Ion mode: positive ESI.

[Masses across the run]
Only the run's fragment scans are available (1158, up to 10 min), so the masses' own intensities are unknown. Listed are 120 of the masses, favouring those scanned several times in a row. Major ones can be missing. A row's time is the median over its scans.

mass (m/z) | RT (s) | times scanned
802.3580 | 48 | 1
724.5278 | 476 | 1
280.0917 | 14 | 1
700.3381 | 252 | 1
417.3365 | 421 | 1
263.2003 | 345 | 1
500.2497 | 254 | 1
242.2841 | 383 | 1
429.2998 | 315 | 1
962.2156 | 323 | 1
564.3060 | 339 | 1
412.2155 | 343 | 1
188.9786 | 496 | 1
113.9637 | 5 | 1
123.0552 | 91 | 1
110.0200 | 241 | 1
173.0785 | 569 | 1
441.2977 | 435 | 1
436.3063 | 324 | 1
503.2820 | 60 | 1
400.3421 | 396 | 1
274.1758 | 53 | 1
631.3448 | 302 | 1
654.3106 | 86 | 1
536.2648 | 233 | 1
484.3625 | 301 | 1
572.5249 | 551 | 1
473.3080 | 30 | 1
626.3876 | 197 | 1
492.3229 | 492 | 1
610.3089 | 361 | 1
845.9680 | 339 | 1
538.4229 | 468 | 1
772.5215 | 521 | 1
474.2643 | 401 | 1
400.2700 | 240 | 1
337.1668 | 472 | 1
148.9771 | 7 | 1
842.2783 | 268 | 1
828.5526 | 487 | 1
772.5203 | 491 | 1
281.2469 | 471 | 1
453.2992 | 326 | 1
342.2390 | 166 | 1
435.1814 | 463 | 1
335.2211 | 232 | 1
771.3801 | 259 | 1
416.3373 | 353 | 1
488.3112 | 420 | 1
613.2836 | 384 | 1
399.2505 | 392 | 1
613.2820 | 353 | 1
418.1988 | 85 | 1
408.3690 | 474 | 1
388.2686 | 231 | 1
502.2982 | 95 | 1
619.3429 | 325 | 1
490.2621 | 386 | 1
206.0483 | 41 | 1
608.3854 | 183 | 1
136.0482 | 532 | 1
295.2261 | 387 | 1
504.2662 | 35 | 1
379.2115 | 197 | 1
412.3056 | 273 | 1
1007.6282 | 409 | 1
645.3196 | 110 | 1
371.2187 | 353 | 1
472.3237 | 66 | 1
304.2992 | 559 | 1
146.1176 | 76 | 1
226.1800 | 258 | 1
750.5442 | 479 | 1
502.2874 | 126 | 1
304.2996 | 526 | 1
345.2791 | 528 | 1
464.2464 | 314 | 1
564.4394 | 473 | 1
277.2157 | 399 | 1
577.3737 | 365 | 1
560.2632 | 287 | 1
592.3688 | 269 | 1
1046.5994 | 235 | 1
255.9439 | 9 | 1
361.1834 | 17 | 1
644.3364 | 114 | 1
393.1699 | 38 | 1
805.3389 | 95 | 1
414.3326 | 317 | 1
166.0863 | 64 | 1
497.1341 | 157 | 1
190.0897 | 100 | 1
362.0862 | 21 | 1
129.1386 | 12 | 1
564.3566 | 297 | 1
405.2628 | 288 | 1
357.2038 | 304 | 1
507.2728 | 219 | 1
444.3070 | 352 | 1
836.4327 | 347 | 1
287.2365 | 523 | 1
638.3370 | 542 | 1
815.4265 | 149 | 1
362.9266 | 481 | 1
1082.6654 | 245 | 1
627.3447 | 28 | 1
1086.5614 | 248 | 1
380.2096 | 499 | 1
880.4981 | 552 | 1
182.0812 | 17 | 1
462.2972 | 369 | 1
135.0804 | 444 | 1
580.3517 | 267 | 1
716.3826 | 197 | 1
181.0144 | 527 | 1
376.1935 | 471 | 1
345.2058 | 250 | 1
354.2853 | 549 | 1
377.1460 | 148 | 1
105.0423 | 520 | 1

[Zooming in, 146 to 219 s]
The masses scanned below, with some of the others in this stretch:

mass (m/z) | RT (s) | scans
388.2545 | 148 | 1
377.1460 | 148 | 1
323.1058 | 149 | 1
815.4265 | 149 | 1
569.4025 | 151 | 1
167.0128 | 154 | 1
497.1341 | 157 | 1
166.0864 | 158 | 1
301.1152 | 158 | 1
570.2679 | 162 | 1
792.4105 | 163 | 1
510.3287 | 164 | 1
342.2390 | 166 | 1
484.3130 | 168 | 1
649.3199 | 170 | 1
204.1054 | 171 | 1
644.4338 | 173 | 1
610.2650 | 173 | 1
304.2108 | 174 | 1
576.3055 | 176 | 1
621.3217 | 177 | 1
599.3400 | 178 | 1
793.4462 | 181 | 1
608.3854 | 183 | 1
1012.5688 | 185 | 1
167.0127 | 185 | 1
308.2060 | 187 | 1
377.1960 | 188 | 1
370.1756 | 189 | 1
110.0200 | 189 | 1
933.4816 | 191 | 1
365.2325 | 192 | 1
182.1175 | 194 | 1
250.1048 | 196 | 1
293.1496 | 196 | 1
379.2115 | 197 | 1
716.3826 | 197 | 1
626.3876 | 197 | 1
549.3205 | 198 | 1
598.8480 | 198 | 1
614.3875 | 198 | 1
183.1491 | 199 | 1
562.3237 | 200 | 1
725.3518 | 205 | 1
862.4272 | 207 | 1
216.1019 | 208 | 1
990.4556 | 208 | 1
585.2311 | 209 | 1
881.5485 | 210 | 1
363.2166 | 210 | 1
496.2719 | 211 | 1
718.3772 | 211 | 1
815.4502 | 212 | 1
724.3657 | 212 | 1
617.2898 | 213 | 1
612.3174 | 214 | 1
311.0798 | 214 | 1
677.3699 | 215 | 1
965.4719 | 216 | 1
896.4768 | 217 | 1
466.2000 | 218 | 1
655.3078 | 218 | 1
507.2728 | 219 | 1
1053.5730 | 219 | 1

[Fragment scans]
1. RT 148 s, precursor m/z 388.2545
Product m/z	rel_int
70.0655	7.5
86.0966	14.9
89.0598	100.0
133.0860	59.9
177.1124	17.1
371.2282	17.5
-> Likely Octaethylene glycol, OCCOCCOCCOCCOCCOCCOCCOCCO (C16H34O9, [M+NH4]+). Confidence 0.90. Likely class: Organooxygen compounds.
Peak assignments: m/z 89.0598 C4H9O2+ (piece *CCOCCO); m/z 133.0860 C6H13O3+ (piece *CCOCCOCCO); m/z 177.1124 C8H17O4+ (piece *CCOCCOCCOCCO); m/z 371.2282 C16H35O9+ loss of NH3
Chance of each structure for C16H34O9 [M+NH4]+: 90% Octaethylene glycol, OCCOCCOCCOCCOCCOCCOCCOCCO; 10% not listed

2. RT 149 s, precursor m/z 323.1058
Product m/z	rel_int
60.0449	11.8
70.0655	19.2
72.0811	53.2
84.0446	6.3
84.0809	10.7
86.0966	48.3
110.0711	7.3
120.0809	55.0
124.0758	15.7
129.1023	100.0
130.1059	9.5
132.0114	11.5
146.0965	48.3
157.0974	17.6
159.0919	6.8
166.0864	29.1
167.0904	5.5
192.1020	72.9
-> Candidate ion formulas, none certain: C15H19N2O4S+, score 0.72. If right, neutral C15H18N2O4S, [M+H]+. Assuming C15H19N2O4S+: fragment formulas: 192.1020 C11H14NO2+, 166.0864 C9H12NO2+, 159.0919 C10H11N2+, 157.0974 C7H13N2O2+, 146.0965 C10H12N+, 132.0114 C4H6NO2S+, 129.1023 C6H13N2O+, 124.0758 C7H10NO+, 120.0809 C8H10N+, 86.0966 C5H12N+, 84.0809 C5H10N+, 84.0446 C4H6NO+, 72.0811 C4H10N+, 70.0655 C4H8N+, 60.0449 C2H6NO+. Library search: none.

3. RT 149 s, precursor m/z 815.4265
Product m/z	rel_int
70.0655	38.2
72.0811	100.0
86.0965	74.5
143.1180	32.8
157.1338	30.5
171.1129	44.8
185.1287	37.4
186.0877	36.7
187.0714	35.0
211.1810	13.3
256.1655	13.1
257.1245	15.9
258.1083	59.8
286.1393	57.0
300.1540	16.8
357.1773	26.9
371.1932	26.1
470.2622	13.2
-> By mass alone: 171.1129 C8H15N2O2+, 157.1338 C8H17N2O+, 143.1180 C7H15N2O+, 86.0965 C5H12N+, 72.0811 C4H10N+, 70.0655 C4H8N+. No confident formula. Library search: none.

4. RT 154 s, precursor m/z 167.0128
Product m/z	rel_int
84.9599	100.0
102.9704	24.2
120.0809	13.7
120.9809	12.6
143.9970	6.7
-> Likely calcium adduct ion: CaC5H7N2O2+. Confidence 0.86.

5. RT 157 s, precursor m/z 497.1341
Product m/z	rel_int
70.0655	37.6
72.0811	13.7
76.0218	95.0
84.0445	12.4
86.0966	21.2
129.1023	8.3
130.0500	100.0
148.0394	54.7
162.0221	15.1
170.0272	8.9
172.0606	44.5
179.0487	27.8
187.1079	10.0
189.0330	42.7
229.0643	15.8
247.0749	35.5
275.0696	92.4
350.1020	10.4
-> Ion C20H25N4O9S+, likely [M+H]+ of C20H24N4O9S; structure open. Confidence 0.82.
Peak assignments: m/z 70.0655 C4H8N+; m/z 72.0811 C4H10N+; m/z 76.0218 C2H6NS+; m/z 84.0445 C4H6NO+; m/z 86.0966 C5H12N+; m/z 129.1023 C6H13N2O+; m/z 130.0500 C5H8NO3+; m/z 148.0394 C8H6NO2+; m/z 162.0221 C5H8NO3S+; m/z 170.0272 C7H8NO2S+; m/z 172.0606 C7H10NO4+; m/z 187.1079 C8H15N2O3+; m/z 350.1020 C12H20N3O7S+
Chance of each structure for C20H24N4O9S [M+H]+: 17% CC(=O)NC(CCC(=O)NC(CSC(=O)c1ccccc1NC=O)C(=O)NCC(=O)O)C(=O)O (in silico); 83% not listed

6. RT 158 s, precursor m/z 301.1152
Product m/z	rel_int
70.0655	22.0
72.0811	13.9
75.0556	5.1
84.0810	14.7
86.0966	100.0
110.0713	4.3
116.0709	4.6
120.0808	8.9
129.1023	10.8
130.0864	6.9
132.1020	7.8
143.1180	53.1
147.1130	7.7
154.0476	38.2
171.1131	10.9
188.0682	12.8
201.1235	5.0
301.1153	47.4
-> Ion C14H18N2NaO4+, likely [M+Na]+ of C14H18N2O4; structure open. A better scan would help confirm this. Confidence 0.90.
Peak assignments: m/z 70.0655 C4H8N+; m/z 72.0811 C4H10N+; m/z 75.0556 C2H7N2O+; m/z 84.0810 C5H10N+; m/z 86.0966 C5H12N+; m/z 116.0709 C5H10NO2+; m/z 120.0808 C8H10N+; m/z 129.1023 C6H13N2O+; m/z 130.0864 C6H12NO2+; m/z 132.1020 C6H14NO2+; m/z 143.1180 C7H15N2O+; m/z 147.1130 C6H15N2O2+; m/z 154.0476 C5H9NNaO3+; m/z 171.1131 C8H15N2O2+; m/z 188.0682 C9H11NNaO2+; m/z 301.1153 C14H18N2NaO4+ (precursor)
Chance of each structure for C14H18N2O4 [M+Na]+: 25% 2-(2-acetamidopropanoylamino)-3-phenylpropanoic acid, CC(=O)NC(C)C(=O)NC(Cc1ccccc1)C(=O)O; 75% not listed

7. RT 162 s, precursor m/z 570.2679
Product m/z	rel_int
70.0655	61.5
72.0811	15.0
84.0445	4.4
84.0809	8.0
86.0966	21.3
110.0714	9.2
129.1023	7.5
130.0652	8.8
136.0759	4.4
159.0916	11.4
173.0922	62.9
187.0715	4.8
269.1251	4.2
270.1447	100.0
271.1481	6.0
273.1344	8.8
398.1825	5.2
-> By mass alone: 173.0922 C7H13N2O3+, 159.0916 C10H11N2+, 130.0652 C9H8N+, 129.1023 C6H13N2O+, 110.0714 C5H8N3+, 86.0966 C5H12N+, 84.0809 C5H10N+, 72.0811 C4H10N+, 70.0655 C4H8N+. No confident formula. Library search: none.

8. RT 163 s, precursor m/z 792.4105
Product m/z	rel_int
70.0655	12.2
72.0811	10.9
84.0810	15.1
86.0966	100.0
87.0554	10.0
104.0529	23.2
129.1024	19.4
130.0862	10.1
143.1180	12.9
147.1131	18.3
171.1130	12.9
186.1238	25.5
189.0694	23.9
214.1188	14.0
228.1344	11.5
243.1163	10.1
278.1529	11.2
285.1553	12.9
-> Tentative composition C33H62N9O9S2+. Confidence 0.71.
Peak assignments: m/z 70.0655 C4H8N+; m/z 72.0811 C4H10N+; m/z 84.0810 C5H10N+; m/z 86.0966 C5H12N+; m/z 87.0554 C3H7N2O+; m/z 104.0529 C4H10NS+; m/z 129.1024 C6H13N2O+; m/z 130.0862 C6H12NO2+; m/z 143.1180 C7H15N2O+; m/z 147.1131 C6H15N2O2+; m/z 171.1130 C8H15N2O2+; m/z 186.1238 C8H16N3O2+

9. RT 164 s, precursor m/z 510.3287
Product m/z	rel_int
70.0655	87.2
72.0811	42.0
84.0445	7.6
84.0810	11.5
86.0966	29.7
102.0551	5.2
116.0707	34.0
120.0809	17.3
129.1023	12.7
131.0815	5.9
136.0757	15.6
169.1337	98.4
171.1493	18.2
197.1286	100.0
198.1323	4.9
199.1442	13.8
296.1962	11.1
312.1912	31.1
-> [M+H]+ of C25H43N5O6; probably CC(C)C(N)C(=O)NC(C(=O)N1CCCC1C(=O)NC(C(=O)N1CCCC1C(=O)O)C(C)C)C(C)C or a near isomer. Confidence 0.71. Likely class: Polypeptides.
Peak assignments: m/z 70.0655 C4H8N+; m/z 72.0811 C4H10N+; m/z 84.0445 C4H6NO+; m/z 84.0810 C5H10N+; m/z 86.0966 C5H12N+; m/z 102.0551 C4H8NO2+; m/z 116.0707 C5H10NO2+; m/z 120.0809 C8H10N+; m/z 129.1023 C6H13N2O+; m/z 131.0815 C5H11N2O2+; m/z 136.0757 C8H10NO+; m/z 169.1337 C9H17N2O+; m/z 171.1493 C9H19N2O+; m/z 197.1286 C10H17N2O2+; m/z 199.1442 C10H19N2O2+; m/z 296.1962 C15H26N3O3+; m/z 312.1912 C15H26N3O4+

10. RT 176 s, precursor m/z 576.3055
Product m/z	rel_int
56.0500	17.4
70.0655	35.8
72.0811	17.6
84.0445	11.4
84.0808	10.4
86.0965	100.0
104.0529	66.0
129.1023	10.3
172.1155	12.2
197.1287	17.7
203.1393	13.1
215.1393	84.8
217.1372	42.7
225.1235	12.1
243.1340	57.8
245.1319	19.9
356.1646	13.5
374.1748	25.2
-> Tentative composition C25H46N5O8S+. Confidence 0.75.
Peak assignments: m/z 56.0500 C3H6N+; m/z 70.0655 C4H8N+; m/z 72.0811 C4H10N+; m/z 84.0445 C4H6NO+; m/z 84.0808 C5H10N+; m/z 86.0965 C5H12N+; m/z 104.0529 C4H10NS+; m/z 129.1023 C6H13N2O+; m/z 172.1155 C9H18NS+; m/z 197.1287 C10H17N2O2+; m/z 203.1393 C9H19N2O3+; m/z 215.1393 C10H19N2O3+; m/z 217.1372 C10H21N2OS+; m/z 225.1235 C11H17N2O3+; m/z 243.1340 C11H19N2O4+; m/z 356.1646 C16H26N3O4S+; m/z 374.1748 C16H28N3O5S+

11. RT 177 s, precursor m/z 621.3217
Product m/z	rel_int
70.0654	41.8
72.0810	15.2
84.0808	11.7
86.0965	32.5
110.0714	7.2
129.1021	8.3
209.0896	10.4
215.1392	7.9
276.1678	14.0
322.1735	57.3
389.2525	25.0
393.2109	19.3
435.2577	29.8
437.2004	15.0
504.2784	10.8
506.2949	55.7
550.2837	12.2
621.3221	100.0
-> Ion C27H46N6NaO9+, likely [M+Na]+ of C27H46N6O9; structure open. Confidence 0.89. Likely class: Polypeptides.
Peak assignments: m/z 70.0654 C4H8N+; m/z 72.0810 C4H10N+; m/z 84.0808 C5H10N+; m/z 86.0965 C5H12N+; m/z 110.0714 C5H8N3+; m/z 129.1021 C6H13N2O+; m/z 209.0896 C8H14N2NaO3+; m/z 215.1392 C10H19N2O3+; m/z 504.2784 C23H39N5NaO6+; m/z 506.2949 C23H41N5NaO6+; m/z 550.2837 C24H41N5NaO8+ loss of C3H5NO; m/z 621.3221 C27H46N6NaO9+ (precursor)

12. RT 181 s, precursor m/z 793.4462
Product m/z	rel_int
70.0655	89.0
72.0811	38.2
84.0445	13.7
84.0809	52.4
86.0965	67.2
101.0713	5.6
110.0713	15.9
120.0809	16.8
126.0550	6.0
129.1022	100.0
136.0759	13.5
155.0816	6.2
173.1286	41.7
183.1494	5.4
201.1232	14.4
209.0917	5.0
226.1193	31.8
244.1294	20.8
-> By mass alone: 173.1286 C8H17N2O2+, 155.0816 C7H11N2O2+, 136.0759 C8H10NO+, 129.1022 C6H13N2O+, 126.0550 C6H8NO2+, 120.0809 C8H10N+, 110.0713 C5H8N3+, 101.0713 C4H9N2O+, 86.0965 C5H12N+, 84.0809 C5H10N+, 84.0445 C4H6NO+, 72.0811 C4H10N+, 70.0655 C4H8N+. No confident formula. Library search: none.

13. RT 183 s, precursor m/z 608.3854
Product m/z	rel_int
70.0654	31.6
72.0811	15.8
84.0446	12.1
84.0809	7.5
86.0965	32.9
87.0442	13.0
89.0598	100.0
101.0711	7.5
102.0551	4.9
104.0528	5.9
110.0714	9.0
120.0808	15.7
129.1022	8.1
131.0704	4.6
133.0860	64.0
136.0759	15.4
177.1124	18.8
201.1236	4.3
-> Tentative composition C26H58NO14+. Confidence 0.78.
Peak assignments: m/z 87.0442 C4H7O2+; m/z 89.0598 C4H9O2+; m/z 131.0704 C6H11O3+; m/z 133.0860 C6H13O3+; m/z 177.1124 C8H17O4+

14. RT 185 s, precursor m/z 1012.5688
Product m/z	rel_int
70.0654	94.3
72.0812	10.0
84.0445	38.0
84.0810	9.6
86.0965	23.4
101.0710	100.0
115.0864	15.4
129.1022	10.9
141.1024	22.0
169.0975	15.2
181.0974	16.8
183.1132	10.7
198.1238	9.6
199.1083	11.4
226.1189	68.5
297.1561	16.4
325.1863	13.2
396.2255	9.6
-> By mass alone: 169.0975 C8H13N2O2+, 141.1024 C7H13N2O+, 129.1022 C6H13N2O+, 115.0864 C5H11N2O+, 101.0710 C4H9N2O+, 86.0965 C5H12N+, 84.0810 C5H10N+, 84.0445 C4H6NO+, 72.0812 C4H10N+, 70.0654 C4H8N+. No confident formula. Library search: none.

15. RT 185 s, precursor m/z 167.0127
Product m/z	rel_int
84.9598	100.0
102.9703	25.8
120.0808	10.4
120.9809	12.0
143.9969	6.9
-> Likely calcium adduct ion: CaC5H7N2O2+. Confidence 0.86.

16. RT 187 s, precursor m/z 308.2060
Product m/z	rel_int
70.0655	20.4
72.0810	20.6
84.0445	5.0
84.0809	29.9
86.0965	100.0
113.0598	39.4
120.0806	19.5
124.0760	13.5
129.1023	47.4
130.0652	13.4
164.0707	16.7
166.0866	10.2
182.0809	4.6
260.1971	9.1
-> The ion is C14H30NO6+. A better scan would help confirm this. Confidence 0.91.
Peak assignments: m/z 113.0598 C6H9O2+; m/z 164.0707 C9H10NO2+; m/z 166.0866 C9H12NO2+

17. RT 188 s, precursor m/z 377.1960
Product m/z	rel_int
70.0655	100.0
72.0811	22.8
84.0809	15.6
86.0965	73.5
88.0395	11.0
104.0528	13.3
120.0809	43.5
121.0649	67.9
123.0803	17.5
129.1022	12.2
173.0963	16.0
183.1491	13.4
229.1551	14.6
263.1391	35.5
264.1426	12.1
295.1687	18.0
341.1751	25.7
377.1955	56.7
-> Losses from the precursor: 2 H2O to 341.1751. By mass alone: 129.1022 C6H13N2O+, 121.0649 C8H9O+, 120.0809 C8H10N+, 88.0395 C3H6NO2+, 86.0965 C5H12N+, 84.0809 C5H10N+, 72.0811 C4H10N+, 70.0655 C4H8N+. No confident formula. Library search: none.

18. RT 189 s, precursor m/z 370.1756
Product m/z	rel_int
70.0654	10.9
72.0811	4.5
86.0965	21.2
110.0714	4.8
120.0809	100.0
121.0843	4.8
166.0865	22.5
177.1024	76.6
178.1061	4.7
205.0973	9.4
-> Tentatively Gly-Phe-Phe, NCC(=O)NC(Cc1ccccc1)C(=O)NC(Cc1ccccc1)C(=O)O or a related isomer (C20H23N3O4, [M+H]+). Confidence 0.66. Likely class: Carboxylic acids and derivatives.
Peak assignments: m/z 70.0654 C4H8N+; m/z 72.0811 C4H10N+; m/z 86.0965 C5H12N+; m/z 110.0714 C5H8N3+; m/z 120.0809 C8H10N+; m/z 166.0865 C9H12NO2+; m/z 177.1024 C10H13N2O+; m/z 205.0973 C11H13N2O2+

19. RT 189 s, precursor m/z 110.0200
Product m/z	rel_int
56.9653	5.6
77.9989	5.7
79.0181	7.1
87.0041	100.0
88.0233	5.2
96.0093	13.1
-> Reads as inorganic or metal-containing ion. Confidence 0.81.

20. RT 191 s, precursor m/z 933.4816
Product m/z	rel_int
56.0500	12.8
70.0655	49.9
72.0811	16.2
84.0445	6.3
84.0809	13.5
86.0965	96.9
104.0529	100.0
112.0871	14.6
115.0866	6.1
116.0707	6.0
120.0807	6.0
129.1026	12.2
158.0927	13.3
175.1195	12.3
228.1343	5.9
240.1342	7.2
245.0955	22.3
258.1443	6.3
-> By mass alone: 129.1026 C6H13N2O+, 120.0807 C8H10N+, 116.0707 C5H10NO2+, 115.0866 C5H11N2O+, 112.0871 C5H10N3+, 86.0965 C5H12N+, 84.0809 C5H10N+, 84.0445 C4H6NO+, 72.0811 C4H10N+, 70.0655 C4H8N+, 56.0500 C3H6N+. No confident formula. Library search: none.

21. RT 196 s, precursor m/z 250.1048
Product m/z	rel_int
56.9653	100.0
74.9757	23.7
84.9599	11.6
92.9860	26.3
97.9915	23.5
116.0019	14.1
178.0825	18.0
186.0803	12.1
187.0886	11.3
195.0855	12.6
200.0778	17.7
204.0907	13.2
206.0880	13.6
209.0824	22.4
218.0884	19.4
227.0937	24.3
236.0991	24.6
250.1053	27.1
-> Tentative composition C11H17NNaO4+. A better scan would help confirm this. Some main peaks are unassigned, so the spectrum may be mixed.

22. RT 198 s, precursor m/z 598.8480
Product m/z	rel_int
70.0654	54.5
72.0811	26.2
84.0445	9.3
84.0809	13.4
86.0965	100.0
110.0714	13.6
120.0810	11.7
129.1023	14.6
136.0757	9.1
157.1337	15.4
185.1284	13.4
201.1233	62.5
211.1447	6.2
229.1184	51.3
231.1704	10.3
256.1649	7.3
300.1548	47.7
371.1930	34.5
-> By mass alone: 157.1337 C8H17N2O+, 136.0757 C8H10NO+, 129.1023 C6H13N2O+, 120.0810 C8H10N+, 110.0714 C5H8N3+, 86.0965 C5H12N+, 84.0809 C5H10N+, 84.0445 C4H6NO+, 72.0811 C4H10N+, 70.0654 C4H8N+. No confident formula. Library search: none.

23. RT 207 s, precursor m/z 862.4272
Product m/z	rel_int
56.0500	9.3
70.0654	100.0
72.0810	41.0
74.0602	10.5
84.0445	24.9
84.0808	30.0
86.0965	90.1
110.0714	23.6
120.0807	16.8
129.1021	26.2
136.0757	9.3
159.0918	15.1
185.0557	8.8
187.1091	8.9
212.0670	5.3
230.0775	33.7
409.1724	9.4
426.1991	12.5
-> By mass alone: 159.0918 C10H11N2+, 136.0757 C8H10NO+, 129.1021 C6H13N2O+, 120.0807 C8H10N+, 110.0714 C5H8N3+, 86.0965 C5H12N+, 84.0808 C5H10N+, 84.0445 C4H6NO+, 74.0602 C3H8NO+, 72.0810 C4H10N+, 70.0654 C4H8N+, 56.0500 C3H6N+. No confident formula. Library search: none.

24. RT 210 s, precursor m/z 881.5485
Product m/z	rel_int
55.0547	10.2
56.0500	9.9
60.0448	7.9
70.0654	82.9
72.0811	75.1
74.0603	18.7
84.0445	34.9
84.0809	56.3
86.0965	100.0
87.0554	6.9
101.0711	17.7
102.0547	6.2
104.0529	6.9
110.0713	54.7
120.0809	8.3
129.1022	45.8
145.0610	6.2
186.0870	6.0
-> By mass alone: 145.0610 C5H9N2O3+, 129.1022 C6H13N2O+, 120.0809 C8H10N+, 110.0713 C5H8N3+, 102.0547 C4H8NO2+, 101.0711 C4H9N2O+, 87.0554 C3H7N2O+, 86.0965 C5H12N+, 84.0809 C5H10N+, 84.0445 C4H6NO+, 74.0603 C3H8NO+, 72.0811 C4H10N+, 70.0654 C4H8N+, 60.0448 C2H6NO+, 56.0500 C3H6N+, 55.0547 C4H7+. No confident formula. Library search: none.

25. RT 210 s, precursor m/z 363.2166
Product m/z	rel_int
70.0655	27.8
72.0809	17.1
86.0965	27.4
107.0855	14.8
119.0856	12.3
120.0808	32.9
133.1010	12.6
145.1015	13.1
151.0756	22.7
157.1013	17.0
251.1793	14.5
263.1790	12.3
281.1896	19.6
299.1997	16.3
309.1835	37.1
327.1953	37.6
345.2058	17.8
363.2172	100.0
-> Losses from the precursor: H2O to 345.2058, 2 H2O to 327.1953. By mass alone: 157.1013 C12H13+, 145.1015 C11H13+, 133.1010 C10H13+, 120.0808 C8H10N+, 119.0856 C9H11+, 107.0855 C8H11+, 86.0965 C5H12N+, 72.0809 C4H10N+, 70.0655 C4H8N+. No confident formula. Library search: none.

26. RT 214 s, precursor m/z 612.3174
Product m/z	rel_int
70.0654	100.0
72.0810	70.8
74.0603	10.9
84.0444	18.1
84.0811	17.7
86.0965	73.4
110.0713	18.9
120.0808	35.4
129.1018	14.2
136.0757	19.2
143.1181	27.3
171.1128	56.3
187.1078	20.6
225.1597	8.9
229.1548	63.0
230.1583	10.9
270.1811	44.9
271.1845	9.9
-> By mass alone: 171.1128 C8H15N2O2+, 143.1181 C7H15N2O+, 136.0757 C8H10NO+, 120.0808 C8H10N+, 110.0713 C5H8N3+, 86.0965 C5H12N+, 84.0811 C5H10N+, 84.0444 C4H6NO+, 74.0603 C3H8NO+, 72.0810 C4H10N+, 70.0654 C4H8N+. No confident formula. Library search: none.

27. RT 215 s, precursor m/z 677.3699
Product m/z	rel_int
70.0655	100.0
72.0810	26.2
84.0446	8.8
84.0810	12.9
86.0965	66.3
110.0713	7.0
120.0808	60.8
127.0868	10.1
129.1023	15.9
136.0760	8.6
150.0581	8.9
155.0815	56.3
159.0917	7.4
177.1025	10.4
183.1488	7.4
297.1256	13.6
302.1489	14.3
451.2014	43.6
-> Tentative composition C33H53N6O7S+. Confidence 0.62.
Peak assignments: m/z 70.0655 C4H8N+; m/z 72.0810 C4H10N+; m/z 84.0446 C4H6NO+; m/z 84.0810 C5H10N+; m/z 86.0965 C5H12N+; m/z 110.0713 C5H8N3+; m/z 120.0808 C8H10N+; m/z 127.0868 C6H11N2O+; m/z 129.1023 C6H13N2O+; m/z 136.0760 C8H10NO+; m/z 150.0581 C5H12NO2S+; m/z 155.0815 C7H11N2O2+; m/z 159.0917 C10H11N2+; m/z 177.1025 C10H13N2O+; m/z 183.1488 C10H19N2O+; m/z 451.2014 C21H31N4O5S+

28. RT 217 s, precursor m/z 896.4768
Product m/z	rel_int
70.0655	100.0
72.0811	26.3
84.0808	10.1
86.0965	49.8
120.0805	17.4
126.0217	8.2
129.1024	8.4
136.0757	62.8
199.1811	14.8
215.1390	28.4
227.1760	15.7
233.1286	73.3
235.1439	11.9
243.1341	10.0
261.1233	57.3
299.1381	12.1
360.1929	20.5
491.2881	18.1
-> By mass alone: 136.0757 C8H10NO+, 129.1024 C6H13N2O+, 120.0805 C8H10N+, 86.0965 C5H12N+, 84.0808 C5H10N+, 72.0811 C4H10N+, 70.0655 C4H8N+. No confident formula. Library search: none.

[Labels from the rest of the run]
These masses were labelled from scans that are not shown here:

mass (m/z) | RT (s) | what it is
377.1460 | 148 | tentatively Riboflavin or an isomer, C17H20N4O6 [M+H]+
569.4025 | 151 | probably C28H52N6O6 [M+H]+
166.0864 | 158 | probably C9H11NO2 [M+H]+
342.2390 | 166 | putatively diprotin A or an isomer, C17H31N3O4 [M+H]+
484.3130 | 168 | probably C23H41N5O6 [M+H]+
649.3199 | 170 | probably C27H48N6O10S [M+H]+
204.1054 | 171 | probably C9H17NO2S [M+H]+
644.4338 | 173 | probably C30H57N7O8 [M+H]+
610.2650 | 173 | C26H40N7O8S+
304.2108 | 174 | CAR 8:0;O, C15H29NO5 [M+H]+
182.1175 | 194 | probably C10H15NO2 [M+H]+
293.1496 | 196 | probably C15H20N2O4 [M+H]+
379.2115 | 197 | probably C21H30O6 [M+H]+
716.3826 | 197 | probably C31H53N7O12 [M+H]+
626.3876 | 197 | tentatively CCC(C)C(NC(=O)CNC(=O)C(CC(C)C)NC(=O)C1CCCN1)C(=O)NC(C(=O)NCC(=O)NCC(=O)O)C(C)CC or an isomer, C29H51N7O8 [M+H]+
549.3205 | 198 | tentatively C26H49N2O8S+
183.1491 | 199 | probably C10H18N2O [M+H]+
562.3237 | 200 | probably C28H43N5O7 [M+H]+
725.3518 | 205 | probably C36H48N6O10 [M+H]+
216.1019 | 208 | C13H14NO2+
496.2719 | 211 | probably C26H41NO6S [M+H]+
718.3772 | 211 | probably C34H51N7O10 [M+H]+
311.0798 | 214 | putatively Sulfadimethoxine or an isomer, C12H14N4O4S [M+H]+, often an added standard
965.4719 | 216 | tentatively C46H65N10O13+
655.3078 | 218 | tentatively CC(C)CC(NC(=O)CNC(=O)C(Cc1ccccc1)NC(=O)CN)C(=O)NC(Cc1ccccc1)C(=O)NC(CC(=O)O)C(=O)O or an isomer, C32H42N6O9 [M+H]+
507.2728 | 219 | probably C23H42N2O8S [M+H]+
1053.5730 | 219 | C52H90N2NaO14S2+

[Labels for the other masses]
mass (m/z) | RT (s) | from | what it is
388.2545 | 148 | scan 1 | likely Octaethylene glycol, C16H34O9 [M+NH4]+, usually a lab contaminant
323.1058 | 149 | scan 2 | not assigned
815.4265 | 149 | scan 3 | not assigned
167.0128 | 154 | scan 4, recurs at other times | probably a calcium adduct ion (perhaps background, or a peak's tail)
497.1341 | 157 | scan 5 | probably C20H24N4O9S [M+H]+
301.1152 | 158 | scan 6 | probably C14H18N2O4 [M+Na]+
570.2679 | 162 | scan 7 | not assigned
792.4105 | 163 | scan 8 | tentatively C33H62N9O9S2+
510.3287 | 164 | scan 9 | likely CC(C)C(N)C(=O)NC(C(=O)N1CCCC1C(=O)NC(C(=O)N1CCCC1C(=O)O)C(C)C)C(C)C or an isomer, C25H43N5O6 [M+H]+
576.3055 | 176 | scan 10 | tentatively C25H46N5O8S+
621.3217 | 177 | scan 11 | probably C27H46N6O9 [M+Na]+
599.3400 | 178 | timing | probably [M+H]+ of the molecule that gives 621.3217 (C27H46N6O9)
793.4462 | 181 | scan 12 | not assigned
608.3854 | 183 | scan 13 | tentatively C26H58NO14+
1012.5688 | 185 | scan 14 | not assigned
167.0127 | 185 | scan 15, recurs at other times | probably a calcium adduct ion (perhaps background, or a peak's tail)
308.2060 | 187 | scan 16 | probably C14H30NO6+
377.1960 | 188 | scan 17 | not assigned
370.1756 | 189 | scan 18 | tentatively Gly-Phe-Phe or an isomer, C20H23N3O4 [M+H]+
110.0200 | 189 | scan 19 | probably an inorganic or metal-containing ion
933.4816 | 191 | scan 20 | not assigned
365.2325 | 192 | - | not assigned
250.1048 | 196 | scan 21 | tentatively C11H17NNaO4+ (the spectrum may be mixed)
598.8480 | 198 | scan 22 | not assigned
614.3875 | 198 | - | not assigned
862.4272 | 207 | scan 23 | not assigned
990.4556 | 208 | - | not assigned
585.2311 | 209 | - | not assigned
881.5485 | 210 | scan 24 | not assigned
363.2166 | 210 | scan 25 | not assigned
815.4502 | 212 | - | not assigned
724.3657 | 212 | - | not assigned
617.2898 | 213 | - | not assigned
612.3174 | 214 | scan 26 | not assigned
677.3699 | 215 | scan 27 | tentatively C33H53N6O7S+
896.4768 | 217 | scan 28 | not assigned
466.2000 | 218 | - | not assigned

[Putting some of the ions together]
- At 177 s, 2 masses probably come from one molecule, C27H46N6O9: 621.3217 [M+Na]+ and 599.3400 [M+H]+.